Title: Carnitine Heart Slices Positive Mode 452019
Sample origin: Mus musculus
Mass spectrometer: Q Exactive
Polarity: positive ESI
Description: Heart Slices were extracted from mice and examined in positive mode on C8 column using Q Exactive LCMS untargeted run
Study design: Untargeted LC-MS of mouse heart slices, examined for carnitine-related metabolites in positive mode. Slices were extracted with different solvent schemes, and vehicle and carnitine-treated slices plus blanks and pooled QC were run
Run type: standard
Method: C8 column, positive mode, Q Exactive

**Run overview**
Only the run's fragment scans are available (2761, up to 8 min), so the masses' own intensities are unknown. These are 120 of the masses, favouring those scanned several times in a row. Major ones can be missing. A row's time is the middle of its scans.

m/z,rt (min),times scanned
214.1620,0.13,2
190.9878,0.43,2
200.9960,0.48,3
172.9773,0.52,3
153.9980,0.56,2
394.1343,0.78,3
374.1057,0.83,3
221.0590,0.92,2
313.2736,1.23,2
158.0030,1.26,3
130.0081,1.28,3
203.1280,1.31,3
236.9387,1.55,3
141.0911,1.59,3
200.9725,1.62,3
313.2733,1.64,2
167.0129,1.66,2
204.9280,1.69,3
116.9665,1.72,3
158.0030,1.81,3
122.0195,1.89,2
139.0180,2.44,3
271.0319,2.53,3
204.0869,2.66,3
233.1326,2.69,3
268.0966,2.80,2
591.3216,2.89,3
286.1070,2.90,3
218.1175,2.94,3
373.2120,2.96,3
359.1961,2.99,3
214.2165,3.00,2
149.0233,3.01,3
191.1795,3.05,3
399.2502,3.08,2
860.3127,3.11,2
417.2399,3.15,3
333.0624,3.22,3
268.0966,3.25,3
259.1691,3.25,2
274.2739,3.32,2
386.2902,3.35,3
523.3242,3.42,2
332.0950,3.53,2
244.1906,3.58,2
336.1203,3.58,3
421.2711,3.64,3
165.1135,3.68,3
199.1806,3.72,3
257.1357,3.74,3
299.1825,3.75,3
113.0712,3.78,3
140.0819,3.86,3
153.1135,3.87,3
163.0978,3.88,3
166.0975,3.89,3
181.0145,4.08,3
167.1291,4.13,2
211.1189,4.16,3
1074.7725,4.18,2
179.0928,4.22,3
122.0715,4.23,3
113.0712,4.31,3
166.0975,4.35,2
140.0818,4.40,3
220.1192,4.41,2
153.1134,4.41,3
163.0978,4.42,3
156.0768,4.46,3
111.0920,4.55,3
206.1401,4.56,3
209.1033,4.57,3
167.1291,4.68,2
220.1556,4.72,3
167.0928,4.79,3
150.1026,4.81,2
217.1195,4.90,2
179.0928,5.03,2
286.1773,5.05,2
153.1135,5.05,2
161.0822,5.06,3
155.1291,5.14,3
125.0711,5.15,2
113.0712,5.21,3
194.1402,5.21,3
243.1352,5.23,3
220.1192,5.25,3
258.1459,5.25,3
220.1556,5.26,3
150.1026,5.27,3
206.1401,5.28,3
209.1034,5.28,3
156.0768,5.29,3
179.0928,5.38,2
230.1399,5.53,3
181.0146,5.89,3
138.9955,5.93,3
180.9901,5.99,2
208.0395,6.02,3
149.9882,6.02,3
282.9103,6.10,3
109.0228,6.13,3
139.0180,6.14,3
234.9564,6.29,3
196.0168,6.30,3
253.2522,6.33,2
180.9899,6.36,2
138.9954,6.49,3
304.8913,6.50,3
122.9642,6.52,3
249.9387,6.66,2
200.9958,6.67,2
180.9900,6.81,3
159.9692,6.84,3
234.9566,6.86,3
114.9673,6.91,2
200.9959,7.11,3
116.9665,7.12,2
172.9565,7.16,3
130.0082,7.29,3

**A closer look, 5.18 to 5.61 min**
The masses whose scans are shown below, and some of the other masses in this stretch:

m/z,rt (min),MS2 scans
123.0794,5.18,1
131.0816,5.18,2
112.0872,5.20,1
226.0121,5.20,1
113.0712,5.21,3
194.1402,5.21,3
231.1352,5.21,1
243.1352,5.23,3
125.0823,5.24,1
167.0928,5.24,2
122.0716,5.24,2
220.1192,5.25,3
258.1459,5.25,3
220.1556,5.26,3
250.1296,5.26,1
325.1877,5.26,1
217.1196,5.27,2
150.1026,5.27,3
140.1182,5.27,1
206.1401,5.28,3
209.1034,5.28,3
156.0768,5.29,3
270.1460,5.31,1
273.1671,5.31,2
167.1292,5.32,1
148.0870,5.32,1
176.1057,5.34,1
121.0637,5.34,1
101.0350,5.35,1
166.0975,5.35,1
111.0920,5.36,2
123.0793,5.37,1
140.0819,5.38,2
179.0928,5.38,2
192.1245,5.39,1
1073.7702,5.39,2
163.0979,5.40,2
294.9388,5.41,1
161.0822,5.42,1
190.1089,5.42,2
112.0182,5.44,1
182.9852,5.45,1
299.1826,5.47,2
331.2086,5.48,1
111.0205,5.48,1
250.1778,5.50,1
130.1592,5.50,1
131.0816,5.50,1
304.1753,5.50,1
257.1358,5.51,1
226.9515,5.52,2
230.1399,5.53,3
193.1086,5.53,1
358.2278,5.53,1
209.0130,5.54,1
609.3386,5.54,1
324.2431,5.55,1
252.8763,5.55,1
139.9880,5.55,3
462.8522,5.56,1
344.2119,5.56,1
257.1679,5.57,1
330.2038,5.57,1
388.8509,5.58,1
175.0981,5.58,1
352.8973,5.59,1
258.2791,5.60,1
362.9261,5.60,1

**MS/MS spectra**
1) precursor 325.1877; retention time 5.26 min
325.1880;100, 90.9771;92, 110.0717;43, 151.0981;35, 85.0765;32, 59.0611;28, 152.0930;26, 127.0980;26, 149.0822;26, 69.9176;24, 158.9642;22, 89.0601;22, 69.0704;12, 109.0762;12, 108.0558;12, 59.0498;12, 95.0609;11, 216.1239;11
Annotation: Low-mass fragments fit 152.0930 C6H10N5+, 151.0981 C7H11N4+, 149.0822 C7H9N4+, 127.0980 C5H11N4+, 110.0717 C5H8N3+, 109.0762 C6H9N2+, 108.0558 C5H6N3+, 95.0609 C5H7N2+, 89.0601 C4H9O2+, 85.0765 C4H9N2+, 69.0704 C5H9+.

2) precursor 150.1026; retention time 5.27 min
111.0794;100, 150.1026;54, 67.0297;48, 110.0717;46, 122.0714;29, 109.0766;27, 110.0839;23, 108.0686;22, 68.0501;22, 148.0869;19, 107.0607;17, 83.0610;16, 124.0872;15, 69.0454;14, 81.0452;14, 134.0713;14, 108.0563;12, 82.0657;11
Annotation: Likely formula C8H11N3 ([M+H]+, ion C8H12N3+).
Peak assignments:
- 150.1026: precursor
- 134.0713: C7H8N3+ (CH4 lost)
- 124.0872: C6H10N3+ (C2H2 lost)
- 122.0714: C6H8N3+ (C2H4 lost)
- 110.0717: C5H8N3+ (C3H4 lost)
- 109.0766: C6H9N2+ (C2H3N lost)
- 108.0686: C6H8N2+•
- 108.0563: C5H6N3+ (C3H6 lost)
- 107.0607: C6H7N2+ (C2H5N lost)
- 83.0610: C4H7N2+ (C4H5N lost)
- 82.0657: C5H8N+ (C3H4N2 lost)
- 81.0452: C4H5N2+ (C4H7N lost)
- 69.0454: C3H5N2+ (C5H7N lost)
- 68.0501: C4H6N+ (C4H6N2 lost)
- 67.0297: C3H3N2+ (C5H9N lost)

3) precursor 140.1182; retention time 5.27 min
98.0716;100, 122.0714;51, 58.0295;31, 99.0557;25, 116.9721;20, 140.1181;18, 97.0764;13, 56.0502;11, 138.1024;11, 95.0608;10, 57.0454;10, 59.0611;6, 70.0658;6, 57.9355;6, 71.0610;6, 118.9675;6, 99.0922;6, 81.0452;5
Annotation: Composition C7H14N3+; not identified further.

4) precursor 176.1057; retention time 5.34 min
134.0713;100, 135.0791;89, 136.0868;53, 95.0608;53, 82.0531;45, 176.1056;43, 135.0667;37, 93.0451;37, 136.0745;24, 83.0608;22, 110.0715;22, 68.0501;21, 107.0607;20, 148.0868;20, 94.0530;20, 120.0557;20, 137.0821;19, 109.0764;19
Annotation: Low-mass fragments fit 148.0868 C8H10N3+, 137.0821 C6H9N4+, 136.0868 C7H10N3+, 135.0667 C6H7N4+, 134.0713 C7H8N3+, 120.0557 C6H6N3+, 110.0715 C5H8N3+, 109.0764 C6H9N2+, 107.0607 C6H7N2+, 68.0501 C4H6N+.

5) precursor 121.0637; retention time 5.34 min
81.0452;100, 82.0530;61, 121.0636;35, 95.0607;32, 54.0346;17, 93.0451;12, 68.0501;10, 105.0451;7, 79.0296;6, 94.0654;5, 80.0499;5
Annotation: Low-mass fragments fit 105.0451 C6H5N2+, 93.0451 C5H5N2+, 81.0452 C4H5N2+, 79.0296 C4H3N2+.

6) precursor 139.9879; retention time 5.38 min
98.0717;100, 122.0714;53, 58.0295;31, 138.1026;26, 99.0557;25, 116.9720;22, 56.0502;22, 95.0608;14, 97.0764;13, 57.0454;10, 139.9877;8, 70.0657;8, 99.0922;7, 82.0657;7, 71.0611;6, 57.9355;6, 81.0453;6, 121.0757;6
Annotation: Unknown.

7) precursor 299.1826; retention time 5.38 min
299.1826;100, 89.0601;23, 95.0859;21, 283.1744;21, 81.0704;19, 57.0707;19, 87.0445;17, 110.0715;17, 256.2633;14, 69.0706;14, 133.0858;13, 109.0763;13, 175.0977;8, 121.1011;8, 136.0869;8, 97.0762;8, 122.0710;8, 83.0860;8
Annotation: Low-mass fragments fit 136.0869 C7H10N3+, 133.0858 C6H13O3+, 122.0710 C6H8N3+, 121.1011 C9H13+, 110.0715 C5H8N3+, 109.0763 C6H9N2+, 97.0762 C5H9N2+, 95.0859 C7H11+, 89.0601 C4H9O2+, 87.0445 C4H7O2+, 83.0860 C6H11+, 81.0704 C6H9+.

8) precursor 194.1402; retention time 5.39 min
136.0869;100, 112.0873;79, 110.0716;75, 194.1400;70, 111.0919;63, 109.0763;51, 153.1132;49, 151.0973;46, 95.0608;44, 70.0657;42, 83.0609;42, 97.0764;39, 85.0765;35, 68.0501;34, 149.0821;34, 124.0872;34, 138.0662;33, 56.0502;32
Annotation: Best ion formula, uncertain: C9H16N5+.
Peak assignments:
- 194.1400: precursor
- 153.1132: C7H13N4+ (C2H3N lost)
- 151.0973: C7H11N4+ (C2H5N lost)
- 149.0821: C7H9N4+ (C2H7N lost)
- 136.0869: C7H10N3+ (C2H6N2 lost)
- 124.0872: C6H10N3+ (C3H6N2 lost)
- 112.0873: C5H10N3+ (C4H6N2 lost)
- 111.0919: C6H11N2+ (C3H5N3 lost)
- 110.0716: C5H8N3+ (C4H8N2 lost)
- 109.0763: C6H9N2+ (C3H7N3 lost)
- 97.0764: C5H9N2+ (C4H7N3 lost)
- 95.0608: C5H7N2+ (C4H9N3 lost)
- 85.0765: C4H9N2+
- 83.0609: C4H7N2+
- 70.0657: C4H8N+
- 68.0501: C4H6N+
- 56.0502: C3H6N+

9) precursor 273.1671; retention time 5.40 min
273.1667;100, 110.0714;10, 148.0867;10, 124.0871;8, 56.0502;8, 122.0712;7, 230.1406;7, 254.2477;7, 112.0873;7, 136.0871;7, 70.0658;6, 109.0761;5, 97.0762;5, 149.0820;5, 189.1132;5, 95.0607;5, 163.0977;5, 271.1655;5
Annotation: Low-mass fragments fit 163.0977 C8H11N4+, 149.0820 C7H9N4+, 148.0867 C8H10N3+, 136.0871 C7H10N3+, 124.0871 C6H10N3+, 122.0712 C6H8N3+, 112.0873 C5H10N3+, 110.0714 C5H8N3+, 109.0761 C6H9N2+, 97.0762 C5H9N2+, 95.0607 C5H7N2+.

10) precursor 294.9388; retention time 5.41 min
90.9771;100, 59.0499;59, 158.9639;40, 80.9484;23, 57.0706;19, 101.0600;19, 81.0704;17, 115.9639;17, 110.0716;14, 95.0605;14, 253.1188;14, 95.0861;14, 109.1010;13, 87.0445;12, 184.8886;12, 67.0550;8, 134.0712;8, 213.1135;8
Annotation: Reads as salt cluster ion.

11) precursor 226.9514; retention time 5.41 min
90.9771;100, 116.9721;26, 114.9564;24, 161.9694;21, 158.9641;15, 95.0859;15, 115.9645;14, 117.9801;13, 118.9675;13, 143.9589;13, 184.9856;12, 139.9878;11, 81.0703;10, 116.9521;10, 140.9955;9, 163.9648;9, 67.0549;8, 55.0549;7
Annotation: Reads as salt cluster ion.

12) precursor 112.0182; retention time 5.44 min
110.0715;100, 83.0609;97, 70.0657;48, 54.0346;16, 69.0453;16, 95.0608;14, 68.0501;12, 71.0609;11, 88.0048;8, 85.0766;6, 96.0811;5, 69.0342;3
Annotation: No confident match or formula.

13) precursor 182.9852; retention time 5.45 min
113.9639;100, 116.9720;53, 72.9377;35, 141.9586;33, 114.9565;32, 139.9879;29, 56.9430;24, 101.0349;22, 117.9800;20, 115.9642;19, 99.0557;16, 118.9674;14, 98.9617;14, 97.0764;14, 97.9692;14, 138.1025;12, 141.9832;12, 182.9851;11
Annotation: No confident match or formula.

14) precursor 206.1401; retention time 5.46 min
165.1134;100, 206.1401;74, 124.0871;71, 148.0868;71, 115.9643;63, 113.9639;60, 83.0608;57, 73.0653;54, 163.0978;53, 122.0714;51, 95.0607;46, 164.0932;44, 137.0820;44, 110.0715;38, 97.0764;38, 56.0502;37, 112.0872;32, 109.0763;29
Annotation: Best ion formula, uncertain: C10H16N5+.
Peak assignments:
- 206.1401: precursor
- 165.1134: C8H13N4+ (C2H3N lost)
- 164.0932: C7H10N5+ (C3H6 lost)
- 163.0978: C8H11N4+ (C2H5N lost)
- 148.0868: C8H10N3+ (C2H6N2 lost)
- 137.0820: C6H9N4+ (C4H7N lost)
- 124.0871: C6H10N3+ (C4H6N2 lost)
- 122.0714: C6H8N3+ (C4H8N2 lost)
- 112.0872: C5H10N3+ (C5H6N2 lost)
- 110.0715: C5H8N3+ (C5H8N2 lost)
- 109.0763: C6H9N2+ (C4H7N3 lost)
- 97.0764: C5H9N2+
- 95.0607: C5H7N2+
- 83.0608: C4H7N2+
- 56.0502: C3H6N+

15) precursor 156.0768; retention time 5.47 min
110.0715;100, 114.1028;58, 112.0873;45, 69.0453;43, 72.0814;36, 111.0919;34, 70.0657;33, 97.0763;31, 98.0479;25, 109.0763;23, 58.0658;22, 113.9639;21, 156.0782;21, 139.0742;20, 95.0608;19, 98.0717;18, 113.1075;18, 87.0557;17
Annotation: [M+H]+ of C6H9N3O2; best candidate, uncertain: histidine, NC(Cc1c[nH]cn1)C(=O)O.
Peak assignments:
- 156.0782: precursor
- 139.0742: C6H9N3O+•
- 112.0873: C5H10N3+ (CO2 lost)
- 110.0715: C5H8N3+ (CH2O2 lost)
- 98.0717: C4H8N3+ (C2H2O2 lost)
- 97.0763: C5H9N2+ (CHNO2 lost)
- 95.0608: C5H7N2+ (CH3NO2 lost)
- 87.0557: C3H7N2O+ (C3H3NO lost)
- 72.0814: C4H10N+ (C2N2O2 lost)
- 70.0657: C4H8N+ (C2H2N2O2 lost)
- 69.0453: C3H5N2+ (C3H5NO2 lost)
- 58.0658: C3H8N+ (C3H2N2O2 lost)
Candidates for C6H9N3O2 [M+H]+, with the chance of each:
- 60% histidine, NC(Cc1c[nH]cn1)C(=O)O
- 40% none of these

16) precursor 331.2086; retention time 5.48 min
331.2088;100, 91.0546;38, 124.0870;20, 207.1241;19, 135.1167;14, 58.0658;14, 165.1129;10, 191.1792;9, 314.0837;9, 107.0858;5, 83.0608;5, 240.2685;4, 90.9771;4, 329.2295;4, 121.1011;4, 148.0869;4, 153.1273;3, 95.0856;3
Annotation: Low-mass fragments fit 153.1273 C10H17O+, 148.0869 C8H10N3+, 135.1167 C10H15+, 124.0870 C6H10N3+, 121.1011 C9H13+, 107.0858 C8H11+, 95.0856 C7H11+, 91.0546 C7H7+, 83.0608 C4H7N2+. Tentative formulas, best first: C13H27N6O4+ 0.10.

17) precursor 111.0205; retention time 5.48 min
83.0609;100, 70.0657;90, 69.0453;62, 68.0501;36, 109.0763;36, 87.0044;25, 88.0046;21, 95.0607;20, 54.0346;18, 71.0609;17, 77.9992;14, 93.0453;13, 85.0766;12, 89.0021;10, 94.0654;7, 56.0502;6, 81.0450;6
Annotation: No annotation.

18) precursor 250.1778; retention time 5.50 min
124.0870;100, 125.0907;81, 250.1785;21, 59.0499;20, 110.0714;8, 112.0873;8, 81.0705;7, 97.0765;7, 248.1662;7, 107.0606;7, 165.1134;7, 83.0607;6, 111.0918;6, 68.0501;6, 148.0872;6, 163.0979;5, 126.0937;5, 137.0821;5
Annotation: Low-mass fragments fit 165.1134 C8H13N4+, 163.0979 C8H11N4+, 137.0821 C6H9N4+, 81.0705 C6H9+, 68.0501 C4H6N+.

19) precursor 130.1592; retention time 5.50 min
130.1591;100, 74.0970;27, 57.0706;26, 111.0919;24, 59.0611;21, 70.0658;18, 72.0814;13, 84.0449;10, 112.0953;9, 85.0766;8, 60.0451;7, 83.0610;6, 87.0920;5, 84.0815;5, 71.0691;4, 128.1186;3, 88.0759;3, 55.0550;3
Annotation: Best ion formula, uncertain: C8H20N+.

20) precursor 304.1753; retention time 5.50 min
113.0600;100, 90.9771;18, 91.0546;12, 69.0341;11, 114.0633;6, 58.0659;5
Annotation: Likely C=C(C)C(=O)OCCOCCOCCOC(=O)C(=C)C (C14H22O6, [M+NH4]+).
Peak assignments:
- 113.0600: C6H9O2+ from *CCOC(=O)C(=C)C
- 91.0546: C7H7+
- 69.0341: C4H5O+ from *C(=O)C(=C)C
Candidates for C14H22O6 [M+NH4]+, with the chance of each:
- 74% C=C(C)C(=O)OCCOCCOCCOC(=O)C(=C)C
- 26% none of these

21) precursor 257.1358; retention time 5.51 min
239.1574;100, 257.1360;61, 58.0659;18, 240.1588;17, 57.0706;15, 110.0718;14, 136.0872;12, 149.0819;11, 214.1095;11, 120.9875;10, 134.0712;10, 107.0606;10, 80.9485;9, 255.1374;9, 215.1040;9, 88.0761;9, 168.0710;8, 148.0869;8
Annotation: Low-mass fragments fit 149.0819 C7H9N4+, 148.0869 C8H10N3+, 136.0872 C7H10N3+, 134.0712 C7H8N3+, 110.0718 C5H8N3+, 107.0606 C6H7N2+, 88.0761 C4H10NO+.

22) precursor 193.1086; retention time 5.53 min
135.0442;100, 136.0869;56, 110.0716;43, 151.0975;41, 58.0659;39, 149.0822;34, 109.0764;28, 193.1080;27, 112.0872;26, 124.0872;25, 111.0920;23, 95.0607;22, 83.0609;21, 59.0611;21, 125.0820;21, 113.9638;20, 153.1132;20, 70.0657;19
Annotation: Best ion formula, uncertain: C9H13N4O+. This ion alone may not settle the call.
Peak assignments:
- 193.1080: precursor
- 151.0975: C7H11N4+ (C2H2O lost)
- 149.0822: C7H9N4+ (C2H4O lost)
- 136.0869: C7H10N3+ (C2H3NO lost)
- 125.0820: C5H9N4+ (C4H4O lost)
- 124.0872: C6H10N3+ (C3H3NO lost)
- 112.0872: C5H10N3+ (C4H3NO lost)
- 111.0920: C6H11N2+ (C3H2N2O lost)
- 110.0716: C5H8N3+ (C4H5NO lost)
- 109.0764: C6H9N2+ (C3H4N2O lost)
- 95.0607: C5H7N2+ (C4H6N2O lost)
- 83.0609: C4H7N2+
- 70.0657: C4H8N+
- 59.0611: C2H7N2+
- 58.0659: C3H8N+

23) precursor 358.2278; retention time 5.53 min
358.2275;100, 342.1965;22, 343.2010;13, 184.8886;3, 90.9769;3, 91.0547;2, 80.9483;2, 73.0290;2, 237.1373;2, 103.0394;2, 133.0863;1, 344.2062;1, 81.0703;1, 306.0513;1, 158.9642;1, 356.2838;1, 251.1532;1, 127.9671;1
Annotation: Likely formula C24H28N3 ([M]+, ion C24H28N3+).
Peak assignments:
- 358.2275: precursor
- 342.1965: C23H24N3+ (CH4 lost)
- 91.0547: C7H7+
- 81.0703: C6H9+
Candidates, with the chance of each:
- 40% CNc1ccc(C(=C2C=CC(=[N+](C)C)C=C2)c2ccc(N(C)C)cc2)cc1 as [M]+
- 5% CNc1ccc(C(O)(c2ccc(N(C)C)cc2)c2ccc(N(C)C)cc2)cc1 as [M+H-H2O]+
- 55% none of these

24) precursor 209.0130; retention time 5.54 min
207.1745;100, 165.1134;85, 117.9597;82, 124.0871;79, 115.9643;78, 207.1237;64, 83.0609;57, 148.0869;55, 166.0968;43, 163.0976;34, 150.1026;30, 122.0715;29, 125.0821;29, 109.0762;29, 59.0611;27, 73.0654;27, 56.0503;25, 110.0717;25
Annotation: Reads as inorganic or metal-containing ion. This scan alone may not settle the call.

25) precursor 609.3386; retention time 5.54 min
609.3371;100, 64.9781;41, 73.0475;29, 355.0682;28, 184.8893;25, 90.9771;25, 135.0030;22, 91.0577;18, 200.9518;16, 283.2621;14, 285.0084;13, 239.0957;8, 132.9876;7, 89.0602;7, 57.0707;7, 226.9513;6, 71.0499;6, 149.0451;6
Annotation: Reads as siloxane background ion. This scan alone may not settle the call.

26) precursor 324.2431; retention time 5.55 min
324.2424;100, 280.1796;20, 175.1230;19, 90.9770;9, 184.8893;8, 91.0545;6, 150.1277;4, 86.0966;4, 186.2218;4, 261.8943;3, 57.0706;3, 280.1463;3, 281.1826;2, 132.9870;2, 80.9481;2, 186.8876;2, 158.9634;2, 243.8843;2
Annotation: Best ion formula, uncertain: C21H30N3+.

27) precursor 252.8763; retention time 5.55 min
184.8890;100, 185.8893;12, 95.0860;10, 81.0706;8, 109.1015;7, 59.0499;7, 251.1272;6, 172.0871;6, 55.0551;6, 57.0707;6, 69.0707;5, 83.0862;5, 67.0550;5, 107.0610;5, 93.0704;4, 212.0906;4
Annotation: Unassigned.

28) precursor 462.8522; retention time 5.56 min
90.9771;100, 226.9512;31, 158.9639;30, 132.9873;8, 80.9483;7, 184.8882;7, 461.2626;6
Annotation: Reads as salt cluster ion (C4H8O10Cl2Na6K+).

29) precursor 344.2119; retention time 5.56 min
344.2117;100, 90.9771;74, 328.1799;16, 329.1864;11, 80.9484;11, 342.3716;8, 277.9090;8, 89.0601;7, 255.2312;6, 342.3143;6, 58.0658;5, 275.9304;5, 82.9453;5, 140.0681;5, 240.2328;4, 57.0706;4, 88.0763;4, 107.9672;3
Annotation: Low-mass fragments fit 89.0601 C4H9O2+, 88.0763 C4H10NO+.

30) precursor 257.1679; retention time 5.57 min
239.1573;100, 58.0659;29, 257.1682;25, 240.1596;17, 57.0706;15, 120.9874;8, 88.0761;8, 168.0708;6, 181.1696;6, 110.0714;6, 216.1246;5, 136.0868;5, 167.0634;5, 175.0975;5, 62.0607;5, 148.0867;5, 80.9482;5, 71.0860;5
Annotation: Best ion formula, uncertain: C13H25N2OS+.
Peak assignments:
- 257.1682: precursor
- 239.1573: C13H23N2S+ (H2O lost)
- 181.1696: C11H21N2+ (C2H4OS lost)
- 88.0761: C4H10NO+
- 71.0860: C5H11+
- 62.0607: C2H8NO+
- 58.0659: C3H8N+
- 57.0706: C4H9+

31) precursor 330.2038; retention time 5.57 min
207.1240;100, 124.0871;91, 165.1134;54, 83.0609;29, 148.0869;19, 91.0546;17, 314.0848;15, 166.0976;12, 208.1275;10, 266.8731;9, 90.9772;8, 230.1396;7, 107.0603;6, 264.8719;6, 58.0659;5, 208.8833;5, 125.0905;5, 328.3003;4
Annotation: Low-mass fragments fit 166.0976 C8H12N3O+, 165.1134 C8H13N4+, 124.0871 C6H10N3+, 107.0603 C6H7N2+, 91.0546 C7H7+, 83.0609 C4H7N2+. Tentative formulas, best first: C16H24N7O+ 0.12.

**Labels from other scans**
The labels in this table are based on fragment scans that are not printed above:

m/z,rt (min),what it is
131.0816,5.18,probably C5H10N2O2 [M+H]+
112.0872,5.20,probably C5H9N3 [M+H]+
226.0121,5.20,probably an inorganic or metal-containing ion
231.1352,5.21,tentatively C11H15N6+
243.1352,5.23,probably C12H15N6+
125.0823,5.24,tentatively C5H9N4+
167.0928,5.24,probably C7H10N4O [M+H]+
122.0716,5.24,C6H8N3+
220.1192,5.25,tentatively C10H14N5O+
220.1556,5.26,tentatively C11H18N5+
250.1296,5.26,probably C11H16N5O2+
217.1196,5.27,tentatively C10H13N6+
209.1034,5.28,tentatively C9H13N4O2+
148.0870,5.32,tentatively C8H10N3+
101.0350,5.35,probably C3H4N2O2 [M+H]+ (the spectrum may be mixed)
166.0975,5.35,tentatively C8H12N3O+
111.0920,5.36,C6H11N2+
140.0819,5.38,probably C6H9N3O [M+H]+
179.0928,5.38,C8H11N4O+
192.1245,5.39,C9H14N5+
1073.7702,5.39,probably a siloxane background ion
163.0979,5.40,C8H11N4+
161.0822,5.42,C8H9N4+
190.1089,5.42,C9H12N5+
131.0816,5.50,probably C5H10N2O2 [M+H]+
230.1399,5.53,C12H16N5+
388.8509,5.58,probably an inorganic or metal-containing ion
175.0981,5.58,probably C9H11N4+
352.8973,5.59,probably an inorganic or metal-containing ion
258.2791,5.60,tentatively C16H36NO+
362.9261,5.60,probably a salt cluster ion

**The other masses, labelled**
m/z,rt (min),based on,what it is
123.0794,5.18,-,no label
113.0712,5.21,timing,probably [M+H-H2O]+ of the molecule that gives 131.0816 (C5H10N2O2)
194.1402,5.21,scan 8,tentatively C9H16N5+
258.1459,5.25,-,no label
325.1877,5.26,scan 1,no label
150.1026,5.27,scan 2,probably C8H11N3 [M+H]+
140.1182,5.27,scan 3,probably C7H14N3+
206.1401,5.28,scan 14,tentatively C10H16N5+
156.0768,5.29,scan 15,"tentatively histidine, C6H9N3O2 [M+H]+"
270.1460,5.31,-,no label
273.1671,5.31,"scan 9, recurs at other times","no label (perhaps background, or a peak's tail)"
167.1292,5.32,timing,probably [M+NH4]+ of the molecule that gives 150.1026 (C8H11N3)
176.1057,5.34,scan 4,no label
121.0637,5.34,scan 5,no label
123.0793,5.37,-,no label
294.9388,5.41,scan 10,probably a salt cluster ion
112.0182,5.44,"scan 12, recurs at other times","no label (perhaps background, or a peak's tail)"
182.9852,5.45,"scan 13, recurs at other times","no label (perhaps background, or a peak's tail)"
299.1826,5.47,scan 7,no label
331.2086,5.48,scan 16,no label
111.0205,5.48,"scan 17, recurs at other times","no label (perhaps background, or a peak's tail)"
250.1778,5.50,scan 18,no label
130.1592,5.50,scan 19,tentatively C8H20N+
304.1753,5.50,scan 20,"likely C=C(C)C(=O)OCCOCCOCCOC(=O)C(=C)C, C14H22O6 [M+NH4]+, usually a lab contaminant"
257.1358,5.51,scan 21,no label
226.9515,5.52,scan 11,probably a salt cluster ion
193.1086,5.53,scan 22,tentatively C9H13N4O+
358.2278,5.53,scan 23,probably C24H28N3 [M]+
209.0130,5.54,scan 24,probably an inorganic or metal-containing ion
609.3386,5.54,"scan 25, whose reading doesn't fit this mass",no label
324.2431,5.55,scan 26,tentatively C21H30N3+
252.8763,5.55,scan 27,no label
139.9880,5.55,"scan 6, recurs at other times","no label (perhaps background, or a peak's tail)"
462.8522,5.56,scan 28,probably a salt cluster ion
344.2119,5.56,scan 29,no label
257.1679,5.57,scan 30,tentatively C13H25N2OS+
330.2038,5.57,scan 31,no label

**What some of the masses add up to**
- At 5.18 min, 2 masses probably come from one molecule, C5H10N2O2: 131.0816 [M+H]+ and 113.0712 [M+H-H2O]+.
- At 5.27 min, 2 masses probably come from one molecule, C8H11N3: 150.1026 [M+H]+ and 167.1292 [M+NH4]+.